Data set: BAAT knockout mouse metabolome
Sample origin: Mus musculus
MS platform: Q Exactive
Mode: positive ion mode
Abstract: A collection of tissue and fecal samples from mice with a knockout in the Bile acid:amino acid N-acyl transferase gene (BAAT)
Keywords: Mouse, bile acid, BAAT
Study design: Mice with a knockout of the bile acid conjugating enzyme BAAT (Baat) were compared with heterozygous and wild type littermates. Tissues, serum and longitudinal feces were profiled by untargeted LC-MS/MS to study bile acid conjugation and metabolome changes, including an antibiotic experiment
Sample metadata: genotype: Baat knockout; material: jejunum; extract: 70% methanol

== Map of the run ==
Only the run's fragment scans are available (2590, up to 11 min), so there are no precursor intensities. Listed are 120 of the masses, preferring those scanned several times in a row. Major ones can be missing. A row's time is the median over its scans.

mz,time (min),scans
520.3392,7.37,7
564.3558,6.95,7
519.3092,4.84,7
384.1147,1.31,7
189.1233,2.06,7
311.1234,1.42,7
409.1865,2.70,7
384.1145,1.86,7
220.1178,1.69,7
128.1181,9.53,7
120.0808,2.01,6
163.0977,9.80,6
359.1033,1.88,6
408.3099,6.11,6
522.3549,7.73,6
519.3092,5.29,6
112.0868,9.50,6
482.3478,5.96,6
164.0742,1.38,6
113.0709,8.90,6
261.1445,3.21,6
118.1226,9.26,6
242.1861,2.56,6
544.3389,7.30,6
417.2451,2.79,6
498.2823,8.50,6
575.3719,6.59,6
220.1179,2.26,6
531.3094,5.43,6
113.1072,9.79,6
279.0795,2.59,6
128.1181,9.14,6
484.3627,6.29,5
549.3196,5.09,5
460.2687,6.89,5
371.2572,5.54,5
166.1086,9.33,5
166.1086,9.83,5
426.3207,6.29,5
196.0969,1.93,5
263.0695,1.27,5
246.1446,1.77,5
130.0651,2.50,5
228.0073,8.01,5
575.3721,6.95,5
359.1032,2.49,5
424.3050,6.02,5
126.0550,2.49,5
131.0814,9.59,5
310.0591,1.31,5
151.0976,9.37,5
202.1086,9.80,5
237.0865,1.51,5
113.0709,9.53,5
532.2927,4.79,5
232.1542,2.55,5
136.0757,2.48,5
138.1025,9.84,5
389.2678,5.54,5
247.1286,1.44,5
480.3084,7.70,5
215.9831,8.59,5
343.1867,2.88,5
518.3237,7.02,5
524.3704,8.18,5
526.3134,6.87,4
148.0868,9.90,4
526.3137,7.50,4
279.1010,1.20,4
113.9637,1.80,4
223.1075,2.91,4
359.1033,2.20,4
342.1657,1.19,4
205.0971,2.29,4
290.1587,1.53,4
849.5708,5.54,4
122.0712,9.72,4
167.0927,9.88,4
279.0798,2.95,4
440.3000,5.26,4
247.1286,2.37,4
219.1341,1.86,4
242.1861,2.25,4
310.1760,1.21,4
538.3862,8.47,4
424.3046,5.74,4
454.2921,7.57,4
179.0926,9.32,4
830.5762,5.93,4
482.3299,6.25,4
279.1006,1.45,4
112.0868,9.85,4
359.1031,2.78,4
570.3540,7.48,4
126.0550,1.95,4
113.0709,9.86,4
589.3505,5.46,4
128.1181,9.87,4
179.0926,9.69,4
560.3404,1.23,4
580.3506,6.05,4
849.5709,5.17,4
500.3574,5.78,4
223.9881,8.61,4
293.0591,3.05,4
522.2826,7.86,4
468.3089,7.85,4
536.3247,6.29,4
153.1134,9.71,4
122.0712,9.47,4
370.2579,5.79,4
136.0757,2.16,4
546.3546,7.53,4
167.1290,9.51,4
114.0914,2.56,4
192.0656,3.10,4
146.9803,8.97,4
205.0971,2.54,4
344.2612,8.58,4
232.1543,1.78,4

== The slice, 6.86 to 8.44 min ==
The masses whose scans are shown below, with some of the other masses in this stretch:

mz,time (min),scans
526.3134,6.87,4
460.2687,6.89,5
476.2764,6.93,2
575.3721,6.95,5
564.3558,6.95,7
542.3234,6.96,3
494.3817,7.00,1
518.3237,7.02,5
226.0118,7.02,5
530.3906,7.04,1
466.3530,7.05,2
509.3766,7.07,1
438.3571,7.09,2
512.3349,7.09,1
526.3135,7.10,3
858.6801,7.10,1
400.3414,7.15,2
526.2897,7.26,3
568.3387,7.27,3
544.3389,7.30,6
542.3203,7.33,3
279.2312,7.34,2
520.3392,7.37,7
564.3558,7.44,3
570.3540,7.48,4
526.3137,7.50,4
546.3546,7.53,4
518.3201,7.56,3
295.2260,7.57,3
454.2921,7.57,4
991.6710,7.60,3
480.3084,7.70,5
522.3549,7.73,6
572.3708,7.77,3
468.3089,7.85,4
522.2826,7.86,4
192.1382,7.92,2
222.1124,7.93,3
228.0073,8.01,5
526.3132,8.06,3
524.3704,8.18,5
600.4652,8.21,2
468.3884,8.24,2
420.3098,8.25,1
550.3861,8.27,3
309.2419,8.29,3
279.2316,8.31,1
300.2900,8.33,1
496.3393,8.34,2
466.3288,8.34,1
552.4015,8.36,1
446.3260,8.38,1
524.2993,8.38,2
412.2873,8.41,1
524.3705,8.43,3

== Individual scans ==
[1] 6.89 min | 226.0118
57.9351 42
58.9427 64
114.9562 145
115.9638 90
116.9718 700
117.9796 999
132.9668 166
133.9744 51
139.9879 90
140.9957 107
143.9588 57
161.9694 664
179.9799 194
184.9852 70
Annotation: Likely inorganic or metal-containing ion.

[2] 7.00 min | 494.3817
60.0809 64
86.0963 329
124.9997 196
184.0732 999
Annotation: Small ions: 86.0963 C5H12N+, 60.0809 C3H10N+.

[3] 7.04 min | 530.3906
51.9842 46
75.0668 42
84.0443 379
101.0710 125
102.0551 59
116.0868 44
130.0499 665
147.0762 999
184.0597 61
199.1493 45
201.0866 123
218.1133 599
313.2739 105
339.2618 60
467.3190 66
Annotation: Tentative composition C26H52N5O6+. Likely class: Carboxylic acids and derivatives.
Assigned peaks:
  313.2739 C19H37O3+
  218.1133 C8H16N3O4+
  201.0866 C8H13N2O4+
  184.0597 C8H10NO4+
  147.0762 C5H11N2O3+
  130.0499 C5H8NO3+
  102.0551 C4H8NO2+
  101.0710 C4H9N2O+
  84.0443 C4H6NO+

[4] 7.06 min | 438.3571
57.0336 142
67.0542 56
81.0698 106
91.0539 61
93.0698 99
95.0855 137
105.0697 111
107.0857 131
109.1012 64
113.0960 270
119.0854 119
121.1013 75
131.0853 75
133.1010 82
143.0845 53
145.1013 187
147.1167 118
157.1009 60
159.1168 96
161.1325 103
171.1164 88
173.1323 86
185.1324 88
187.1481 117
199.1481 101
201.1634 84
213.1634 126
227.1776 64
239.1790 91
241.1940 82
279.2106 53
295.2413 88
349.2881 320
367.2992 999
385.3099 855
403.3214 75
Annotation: Tentatively CCC(=O)CCC(C)C1CCC2C3C(O)CC4CC(O)CCC4(C)C3CC(O)C12C or a related isomer (C26H44O4, [M+NH4]+). Likely class: Steroids and steroid derivatives.
Assigned peaks:
  403.3214 C26H43O3+
  385.3099 C26H41O2+
  367.2992 C26H39O+
  349.2881 C26H37+
  239.1790 C18H23+
  213.1634 C16H21+
  201.1634 C15H21+
  199.1481 C15H19+
  187.1481 C14H19+
  185.1324 C14H17+
  173.1323 C13H17+
  171.1164 C13H15+
  161.1325 C12H17+
  159.1168 C12H15+
  157.1009 C12H13+
  147.1167 C11H15+
  145.1013 C11H13+
  143.0845 C11H11+
  133.1010 C10H13+
  131.0853 C10H11+
  121.1013 C9H13+
  119.0854 C9H11+
  113.0960 C7H13O+
  109.1012 C8H13+
  107.0857 C8H11+
  105.0697 C8H9+
  95.0855 C7H11+
  93.0698 C7H9+
  91.0539 C7H7+
  81.0698 C6H9+
  67.0542 C5H7+
  57.0336 C3H5O+
Candidates for C26H44O4 [M+NH4]+, with the chance of each:
  CCC(=O)CCC(C)C1CCC2C3C(O)CC4CC(O)CCC4(C)C3CC(O)C12C 0.40
  CC(C=O)CC(C)C1CCC2C3C(O)C(C)C4CC(O)CCC4(C)C3CC(O)C12C 0.07
  CC(=O)CCC(C)C1CCC2C3C(O)CC4(C)CC(O)CCC4(C)C3CC(O)C12C 0.04
  CCC(=O)CCC(C)C1CCC2C3CC(O)C4CC(O)CCC4(C)C3CC(O)C12C 0.04
  other 0.45

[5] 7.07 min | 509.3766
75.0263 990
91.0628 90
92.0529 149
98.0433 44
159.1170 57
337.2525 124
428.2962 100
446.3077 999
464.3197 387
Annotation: Neutral losses: C2H7N to 464.3197. Ranked ion formulas (unconfirmed): C29H53N2O3S+ 0.57. If right, neutral C29H52N2O3S, [M+H]+. Under C29H53N2O3S+: fragments: 464.3197 C27H46NO3S+, 446.3077 C27H44NO2S+, 428.2962 C27H42NOS+, 337.2525 C16H37N2O3S+, 159.1170 C12H15+, 92.0529 C3H10NS+, 75.0263 C3H7S+.

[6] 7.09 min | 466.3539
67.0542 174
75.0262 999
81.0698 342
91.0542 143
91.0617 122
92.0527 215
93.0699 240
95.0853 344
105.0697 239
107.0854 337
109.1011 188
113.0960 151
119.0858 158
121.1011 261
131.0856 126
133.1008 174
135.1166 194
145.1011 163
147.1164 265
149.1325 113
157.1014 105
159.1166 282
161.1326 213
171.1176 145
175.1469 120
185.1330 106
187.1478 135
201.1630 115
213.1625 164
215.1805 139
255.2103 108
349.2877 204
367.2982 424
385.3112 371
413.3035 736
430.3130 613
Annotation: C27H48NO5+; most likely C27H44O5 as [M+NH4]+. No structure assigned. This scan alone may not settle the call.
Assigned peaks:
  413.3035 C27H41O3+
  385.3112 C26H41O2+
  367.2982 C26H39O+
  349.2877 C26H37+
  255.2103 C19H27+
  201.1630 C15H21+
  187.1478 C14H19+
  185.1330 C14H17+
  171.1176 C13H15+
  161.1326 C12H17+
  159.1166 C12H15+
  157.1014 C12H13+
  149.1325 C11H17+
  147.1164 C11H15+
  145.1011 C11H13+
  135.1166 C10H15+
  133.1008 C10H13+
  131.0856 C10H11+
  121.1011 C9H13+
  119.0858 C9H11+
  113.0960 C7H13O+
  109.1011 C8H13+
  107.0854 C8H11+
  105.0697 C8H9+
  95.0853 C7H11+
  93.0699 C7H9+
  91.0542 C7H7+
  81.0698 C6H9+
  67.0542 C5H7+

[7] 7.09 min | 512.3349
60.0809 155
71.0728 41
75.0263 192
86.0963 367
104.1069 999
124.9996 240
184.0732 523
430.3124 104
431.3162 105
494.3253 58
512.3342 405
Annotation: C24H51NO8P+; most likely C24H50NO8P as [M+H]+. No structure assigned. Likely class: Glycerophospholipids.
Assigned peaks:
  512.3342 precursor
  494.3253 C24H49NO7P+
  184.0732 C5H15NO4P+
  124.9996 C2H6O4P+
  104.1069 C5H14NO+
  86.0963 C5H12N+
  60.0809 C3H10N+

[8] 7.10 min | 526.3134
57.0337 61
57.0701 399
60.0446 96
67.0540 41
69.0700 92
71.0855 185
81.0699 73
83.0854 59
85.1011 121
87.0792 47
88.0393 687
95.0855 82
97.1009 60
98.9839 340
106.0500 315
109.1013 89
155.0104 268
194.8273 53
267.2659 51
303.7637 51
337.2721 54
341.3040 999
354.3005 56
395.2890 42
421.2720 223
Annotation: A weak lead: LPS 18:0, C24H48NO9P, [M+H]+.
Assigned peaks:
  421.2720 C21H42O6P+
  354.3005 C21H40NO3+
  341.3040 C21H41O3+
  337.2721 C21H37O3+
  155.0104 C3H8O5P+
  109.1013 C8H13+
  106.0500 C3H8NO3+
  98.9839 H4O4P+
  97.1009 C7H13+
  95.0855 C7H11+
  88.0393 C3H6NO2+
  85.1011 C6H13+
  83.0854 C6H11+
  81.0699 C6H9+
  71.0855 C5H11+
  69.0700 C5H9+
  67.0540 C5H7+
  60.0446 C2H6NO+
  57.0701 C4H9+
  57.0337 C3H5O+

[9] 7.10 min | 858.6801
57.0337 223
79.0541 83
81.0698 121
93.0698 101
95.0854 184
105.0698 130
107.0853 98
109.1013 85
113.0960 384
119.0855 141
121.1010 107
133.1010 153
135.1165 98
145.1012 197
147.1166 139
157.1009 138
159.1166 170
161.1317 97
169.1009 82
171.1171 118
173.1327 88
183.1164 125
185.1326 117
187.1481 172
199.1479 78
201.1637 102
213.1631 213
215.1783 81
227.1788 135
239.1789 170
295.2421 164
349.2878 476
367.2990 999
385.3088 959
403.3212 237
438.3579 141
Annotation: Appears at about the same time as scan 4, and together they fit one molecule, C26H44O4, as [M+NH4]+ there and [2M+NH4]+ here. Tentatively CCC(=O)CCC(C)C1CCC2C3C(O)CC4CC(O)CCC4(C)C3CC(O)C12C or a related isomer (C26H44O4, [2M+NH4]+). Another ion of the same compound would help confirm this.
Assigned peaks:
  438.3579 C26H48NO4+
  403.3212 C26H43O3+
  385.3088 C26H41O2+
  367.2990 C26H39O+
  349.2878 C26H37+
  295.2421 C22H31+
  239.1789 C18H23+
  227.1788 C17H23+
  215.1783 C16H23+
  213.1631 C16H21+
  201.1637 C15H21+
  199.1479 C15H19+
  187.1481 C14H19+
  185.1326 C14H17+
  183.1164 C14H15+
  173.1327 C13H17+
  171.1171 C13H15+
  169.1009 C13H13+
  161.1317 C12H17+
  159.1166 C12H15+
  157.1009 C12H13+
  147.1166 C11H15+
  145.1012 C11H13+
  135.1165 C10H15+
  133.1010 C10H13+
  121.1010 C9H13+
  119.0855 C9H11+
  113.0960 C7H13O+
  109.1013 C8H13+
  107.0853 C8H11+
  105.0698 C8H9+
  95.0854 C7H11+
  93.0698 C7H9+
  81.0698 C6H9+
  79.0541 C6H7+
  57.0337 C3H5O+

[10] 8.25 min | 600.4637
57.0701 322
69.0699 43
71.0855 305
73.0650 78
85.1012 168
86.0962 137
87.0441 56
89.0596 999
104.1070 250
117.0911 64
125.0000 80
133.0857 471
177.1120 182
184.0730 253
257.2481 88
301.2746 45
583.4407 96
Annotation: Ion formula C30H66NO10+; adduct and structure open. Likely class: Organooxygen compounds.
Assigned peaks:
  583.4407 C30H63O10+
  301.2746 C18H37O3+
  257.2481 C16H33O2+
  177.1120 C8H17O4+
  133.0857 C6H13O3+
  117.0911 C6H13O2+
  89.0596 C4H9O2+
  87.0441 C4H7O2+
  85.1012 C6H13+
  73.0650 C4H9O+
  71.0855 C5H11+
  69.0699 C5H9+
  57.0701 C4H9+

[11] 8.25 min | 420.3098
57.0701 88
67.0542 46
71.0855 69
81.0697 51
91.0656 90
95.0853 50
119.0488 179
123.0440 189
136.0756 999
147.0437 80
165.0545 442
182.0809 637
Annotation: C25H41NO4, seen as [M+H]+. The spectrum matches Tyr-C16:0, CCCCCCCCCCCCCCCC(=O)NC(Cc1ccc(O)cc1)C(=O)O (MSI level 2). The spectrum does not place double bonds or branches.
Assigned peaks:
  182.0809 C9H12NO3+
  165.0545 C9H9O3+
  147.0437 C9H7O2+
  136.0756 C8H10NO+
  123.0440 C7H7O2+
  119.0488 C8H7O+
  95.0853 C7H11+
  81.0697 C6H9+
  71.0855 C5H11+
  67.0542 C5H7+
  57.0701 C4H9+

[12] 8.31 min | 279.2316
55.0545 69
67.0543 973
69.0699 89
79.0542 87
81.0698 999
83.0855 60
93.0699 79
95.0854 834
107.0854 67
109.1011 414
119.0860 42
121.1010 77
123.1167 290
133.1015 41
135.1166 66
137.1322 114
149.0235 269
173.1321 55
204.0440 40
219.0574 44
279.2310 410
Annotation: Ion formula C18H31O2+; adduct and structure open. Likely class: Fatty Acyls.
Assigned peaks:
  279.2310 precursor
  137.1322 C10H17+
  135.1166 C10H15+
  133.1015 C10H13+
  123.1167 C9H15+
  121.1010 C9H13+
  119.0860 C9H11+
  109.1011 C8H13+
  107.0854 C8H11+
  95.0854 C7H11+
  93.0699 C7H9+
  83.0855 C6H11+
  81.0698 C6H9+
  79.0542 C6H7+
  69.0699 C5H9+
  67.0543 C5H7+
  55.0545 C4H7+

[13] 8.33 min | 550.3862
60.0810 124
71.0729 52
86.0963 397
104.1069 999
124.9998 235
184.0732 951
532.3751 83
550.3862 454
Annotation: Fragments are those of a lysophosphatidylcholine. Mass fits LPC 20:1, C28H56NO7P, as [M+H]+.
Assigned peaks:
  550.3862 precursor
  532.3751 C28H55NO6P+
  184.0732 C5H15NO4P+
  124.9998 C2H6O4P+
  104.1069 C5H14NO+
  86.0963 C5H12N+
  60.0810 C3H10N+

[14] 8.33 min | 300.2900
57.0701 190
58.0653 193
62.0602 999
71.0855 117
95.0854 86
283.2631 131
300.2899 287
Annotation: Putatively Palmitoylethanolamide (C18H37NO2, [M+H]+): C(CC)CCCCCCCCCCCCC(=O)NCCO Shorthand NAE 16:0. The spectrum does not place double bonds or branches.
Assigned peaks:
  300.2899 precursor
  283.2631 C18H35O2+
  95.0854 C7H11+
  71.0855 C5H11+
  62.0602 C2H8NO+
  57.0701 C4H9+

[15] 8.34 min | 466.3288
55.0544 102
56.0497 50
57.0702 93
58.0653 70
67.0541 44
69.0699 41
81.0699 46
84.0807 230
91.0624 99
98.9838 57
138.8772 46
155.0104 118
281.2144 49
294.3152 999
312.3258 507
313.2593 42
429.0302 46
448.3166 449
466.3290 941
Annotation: C23H49NO6P+; most likely C23H48NO6P as [M+H]+. No structure assigned. Likely class: Glycerophospholipids.
Assigned peaks:
  466.3290 precursor
  448.3166 C23H47NO5P+
  312.3258 C20H42NO+
  294.3152 C20H40N+
  155.0104 C3H8O5P+
  98.9838 H4O4P+
  84.0807 C5H10N+
  81.0699 C6H9+
  69.0699 C5H9+
  67.0541 C5H7+
  58.0653 C3H8N+
  57.0702 C4H9+
  56.0497 C3H6N+
  55.0544 C4H7+

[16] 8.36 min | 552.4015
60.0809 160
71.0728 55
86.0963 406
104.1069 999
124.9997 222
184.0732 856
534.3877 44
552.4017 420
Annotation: LPC 20:0, C28H58NO7P, [M+H]+; lysophosphatidylcholine by its class-specific fragments.
Assigned peaks:
  552.4017 precursor
  184.0732 C5H15NO4P+
  124.9997 C2H6O4P+
  104.1069 C5H14NO+
  86.0963 C5H12N+
  60.0809 C3H10N+

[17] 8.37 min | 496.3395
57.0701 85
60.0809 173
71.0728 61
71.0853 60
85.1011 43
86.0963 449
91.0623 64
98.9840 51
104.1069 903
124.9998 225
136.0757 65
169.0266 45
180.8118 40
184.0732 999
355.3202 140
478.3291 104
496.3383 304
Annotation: Ion formula C24H51NO7P+; adduct and structure open. Likely class: Glycerophospholipids.
Assigned peaks:
  496.3383 precursor
  478.3291 C24H49NO6P+
  355.3202 C22H43O3+
  184.0732 C5H15NO4P+
  169.0266 C4H10O5P+
  136.0757 C8H10NO+
  124.9998 C2H6O4P+
  104.1069 C5H14NO+
  98.9840 H4O4P+
  86.0963 C5H12N+
  85.1011 C6H13+
  71.0853 C5H11+
  60.0809 C3H10N+
  57.0701 C4H9+

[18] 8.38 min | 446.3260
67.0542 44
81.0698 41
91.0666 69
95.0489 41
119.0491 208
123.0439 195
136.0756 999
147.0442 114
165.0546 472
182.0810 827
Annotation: Ion formula C27H44NO4+; adduct and structure open. Likely class: Carboxylic acids and derivatives.
Assigned peaks:
  182.0810 C9H12NO3+
  165.0546 C9H9O3+
  147.0442 C9H7O2+
  136.0756 C8H10NO+
  123.0439 C7H7O2+
  119.0491 C8H7O+
  95.0489 C6H7O+
  81.0698 C6H9+
  67.0542 C5H7+

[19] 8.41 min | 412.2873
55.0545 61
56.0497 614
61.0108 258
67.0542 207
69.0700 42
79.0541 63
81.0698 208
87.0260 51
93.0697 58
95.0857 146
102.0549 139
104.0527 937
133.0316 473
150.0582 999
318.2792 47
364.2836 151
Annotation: C23H41NO3S, seen as [M+H]+: FA 18:2 amide of methionine. Belongs to N-acyl amide.
Assigned peaks:
  364.2836 C22H38NO3+
  318.2792 C21H36NO+
  150.0582 C5H12NO2S+
  133.0316 C5H9O2S+
  104.0527 C4H10NS+
  102.0549 C4H8NO2+
  95.0857 C7H11+
  93.0697 C7H9+
  87.0260 C4H7S+
  81.0698 C6H9+
  79.0541 C6H7+
  69.0700 C5H9+
  67.0542 C5H7+
  61.0108 C2H5S+
  56.0497 C3H6N+
  55.0545 C4H7+

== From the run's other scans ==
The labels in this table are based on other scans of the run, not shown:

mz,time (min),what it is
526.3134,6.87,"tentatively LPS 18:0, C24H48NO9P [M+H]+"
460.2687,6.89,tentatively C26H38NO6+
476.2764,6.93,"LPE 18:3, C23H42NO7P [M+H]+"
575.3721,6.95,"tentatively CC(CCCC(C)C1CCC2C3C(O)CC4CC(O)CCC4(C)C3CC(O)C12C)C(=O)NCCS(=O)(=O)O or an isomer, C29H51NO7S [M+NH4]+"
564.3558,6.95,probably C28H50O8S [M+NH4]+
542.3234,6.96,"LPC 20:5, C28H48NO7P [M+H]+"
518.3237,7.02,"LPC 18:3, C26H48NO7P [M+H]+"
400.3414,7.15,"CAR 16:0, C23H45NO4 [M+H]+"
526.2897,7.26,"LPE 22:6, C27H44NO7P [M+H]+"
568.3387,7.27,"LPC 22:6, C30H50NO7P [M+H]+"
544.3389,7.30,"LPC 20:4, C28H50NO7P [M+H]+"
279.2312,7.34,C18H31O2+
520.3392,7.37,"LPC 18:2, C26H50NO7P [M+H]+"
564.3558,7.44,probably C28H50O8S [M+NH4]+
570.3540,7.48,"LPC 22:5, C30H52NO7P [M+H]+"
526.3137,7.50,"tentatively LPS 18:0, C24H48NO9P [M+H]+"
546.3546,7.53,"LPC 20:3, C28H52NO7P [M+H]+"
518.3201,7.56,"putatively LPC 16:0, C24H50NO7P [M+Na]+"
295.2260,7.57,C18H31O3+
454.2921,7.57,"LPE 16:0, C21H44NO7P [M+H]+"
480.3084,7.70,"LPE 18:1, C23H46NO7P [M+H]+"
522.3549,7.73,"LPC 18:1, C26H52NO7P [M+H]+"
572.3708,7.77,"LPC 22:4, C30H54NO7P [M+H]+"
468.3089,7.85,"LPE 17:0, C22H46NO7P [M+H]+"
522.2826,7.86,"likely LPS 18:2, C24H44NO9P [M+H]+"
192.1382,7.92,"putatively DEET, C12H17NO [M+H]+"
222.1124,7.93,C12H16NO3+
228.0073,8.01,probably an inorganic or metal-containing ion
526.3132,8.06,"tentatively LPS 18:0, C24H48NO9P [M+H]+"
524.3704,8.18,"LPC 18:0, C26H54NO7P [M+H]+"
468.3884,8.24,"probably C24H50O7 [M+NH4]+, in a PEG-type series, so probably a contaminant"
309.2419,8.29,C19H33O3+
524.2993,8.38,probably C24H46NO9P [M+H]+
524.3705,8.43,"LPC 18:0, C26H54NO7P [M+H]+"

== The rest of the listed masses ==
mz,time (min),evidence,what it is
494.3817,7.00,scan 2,unknown
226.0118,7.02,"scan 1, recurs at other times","probably an inorganic or metal-containing ion (perhaps background, or a peak's tail)"
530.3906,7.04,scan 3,tentatively C26H52N5O6+
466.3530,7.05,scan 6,probably C27H44O5 [M+NH4]+
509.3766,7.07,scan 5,unknown
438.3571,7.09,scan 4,"tentatively CCC(=O)CCC(C)C1CCC2C3C(O)CC4CC(O)CCC4(C)C3CC(O)C12C or an isomer, C26H44O4 [M+NH4]+"
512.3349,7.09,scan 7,probably C24H50NO8P [M+H]+
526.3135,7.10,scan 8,"tentatively LPS 18:0, C24H48NO9P [M+H]+"
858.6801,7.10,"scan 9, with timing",probably [2M+NH4]+ of the molecule that gives 438.3571 (C26H44O4)
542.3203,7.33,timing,probably [M+Na]+ of the molecule that gives 520.3392 (LPC 18:2)
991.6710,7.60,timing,probably [2M+H]+ of the molecule that gives 518.3201 (putatively LPC 16:0)
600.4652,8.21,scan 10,C30H66NO10+
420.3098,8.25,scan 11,"putatively Tyr-C16:0 or an isomer, C25H41NO4 [M+H]+"
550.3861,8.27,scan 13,"LPC 20:1, C28H56NO7P [M+H]+"
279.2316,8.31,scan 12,C18H31O2+
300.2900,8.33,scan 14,"putatively Palmitoylethanolamide or an isomer, C18H37NO2 [M+H]+"
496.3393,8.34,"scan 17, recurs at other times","C24H51NO7P+ (perhaps background, or a peak's tail)"
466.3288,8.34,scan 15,probably C23H48NO6P [M+H]+
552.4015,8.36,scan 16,"LPC 20:0, C28H58NO7P [M+H]+"
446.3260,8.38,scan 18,C27H44NO4+
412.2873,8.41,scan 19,"putatively FA 18:2 amide of methionine, C23H41NO3S [M+H]+"

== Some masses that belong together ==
- At 7.09 min, 2 masses probably come from one molecule, tentatively CCC(=O)CCC(C)C1CCC2C3C(O)CC4CC(O)CCC4(C)C3CC(O)C12C or an isomer (C26H44O4): 438.3571 [M+NH4]+ and 858.6801 [2M+NH4]+.
- At 7.37 min, 2 masses probably come from one molecule, LPC 18:2 (C26H50NO7P): 520.3392 [M+H]+ and 542.3203 [M+Na]+.
- At 7.56 min, 2 masses probably come from one molecule, putatively LPC 16:0 (C24H50NO7P): 518.3201 [M+Na]+ and 991.6710 [2M+H]+.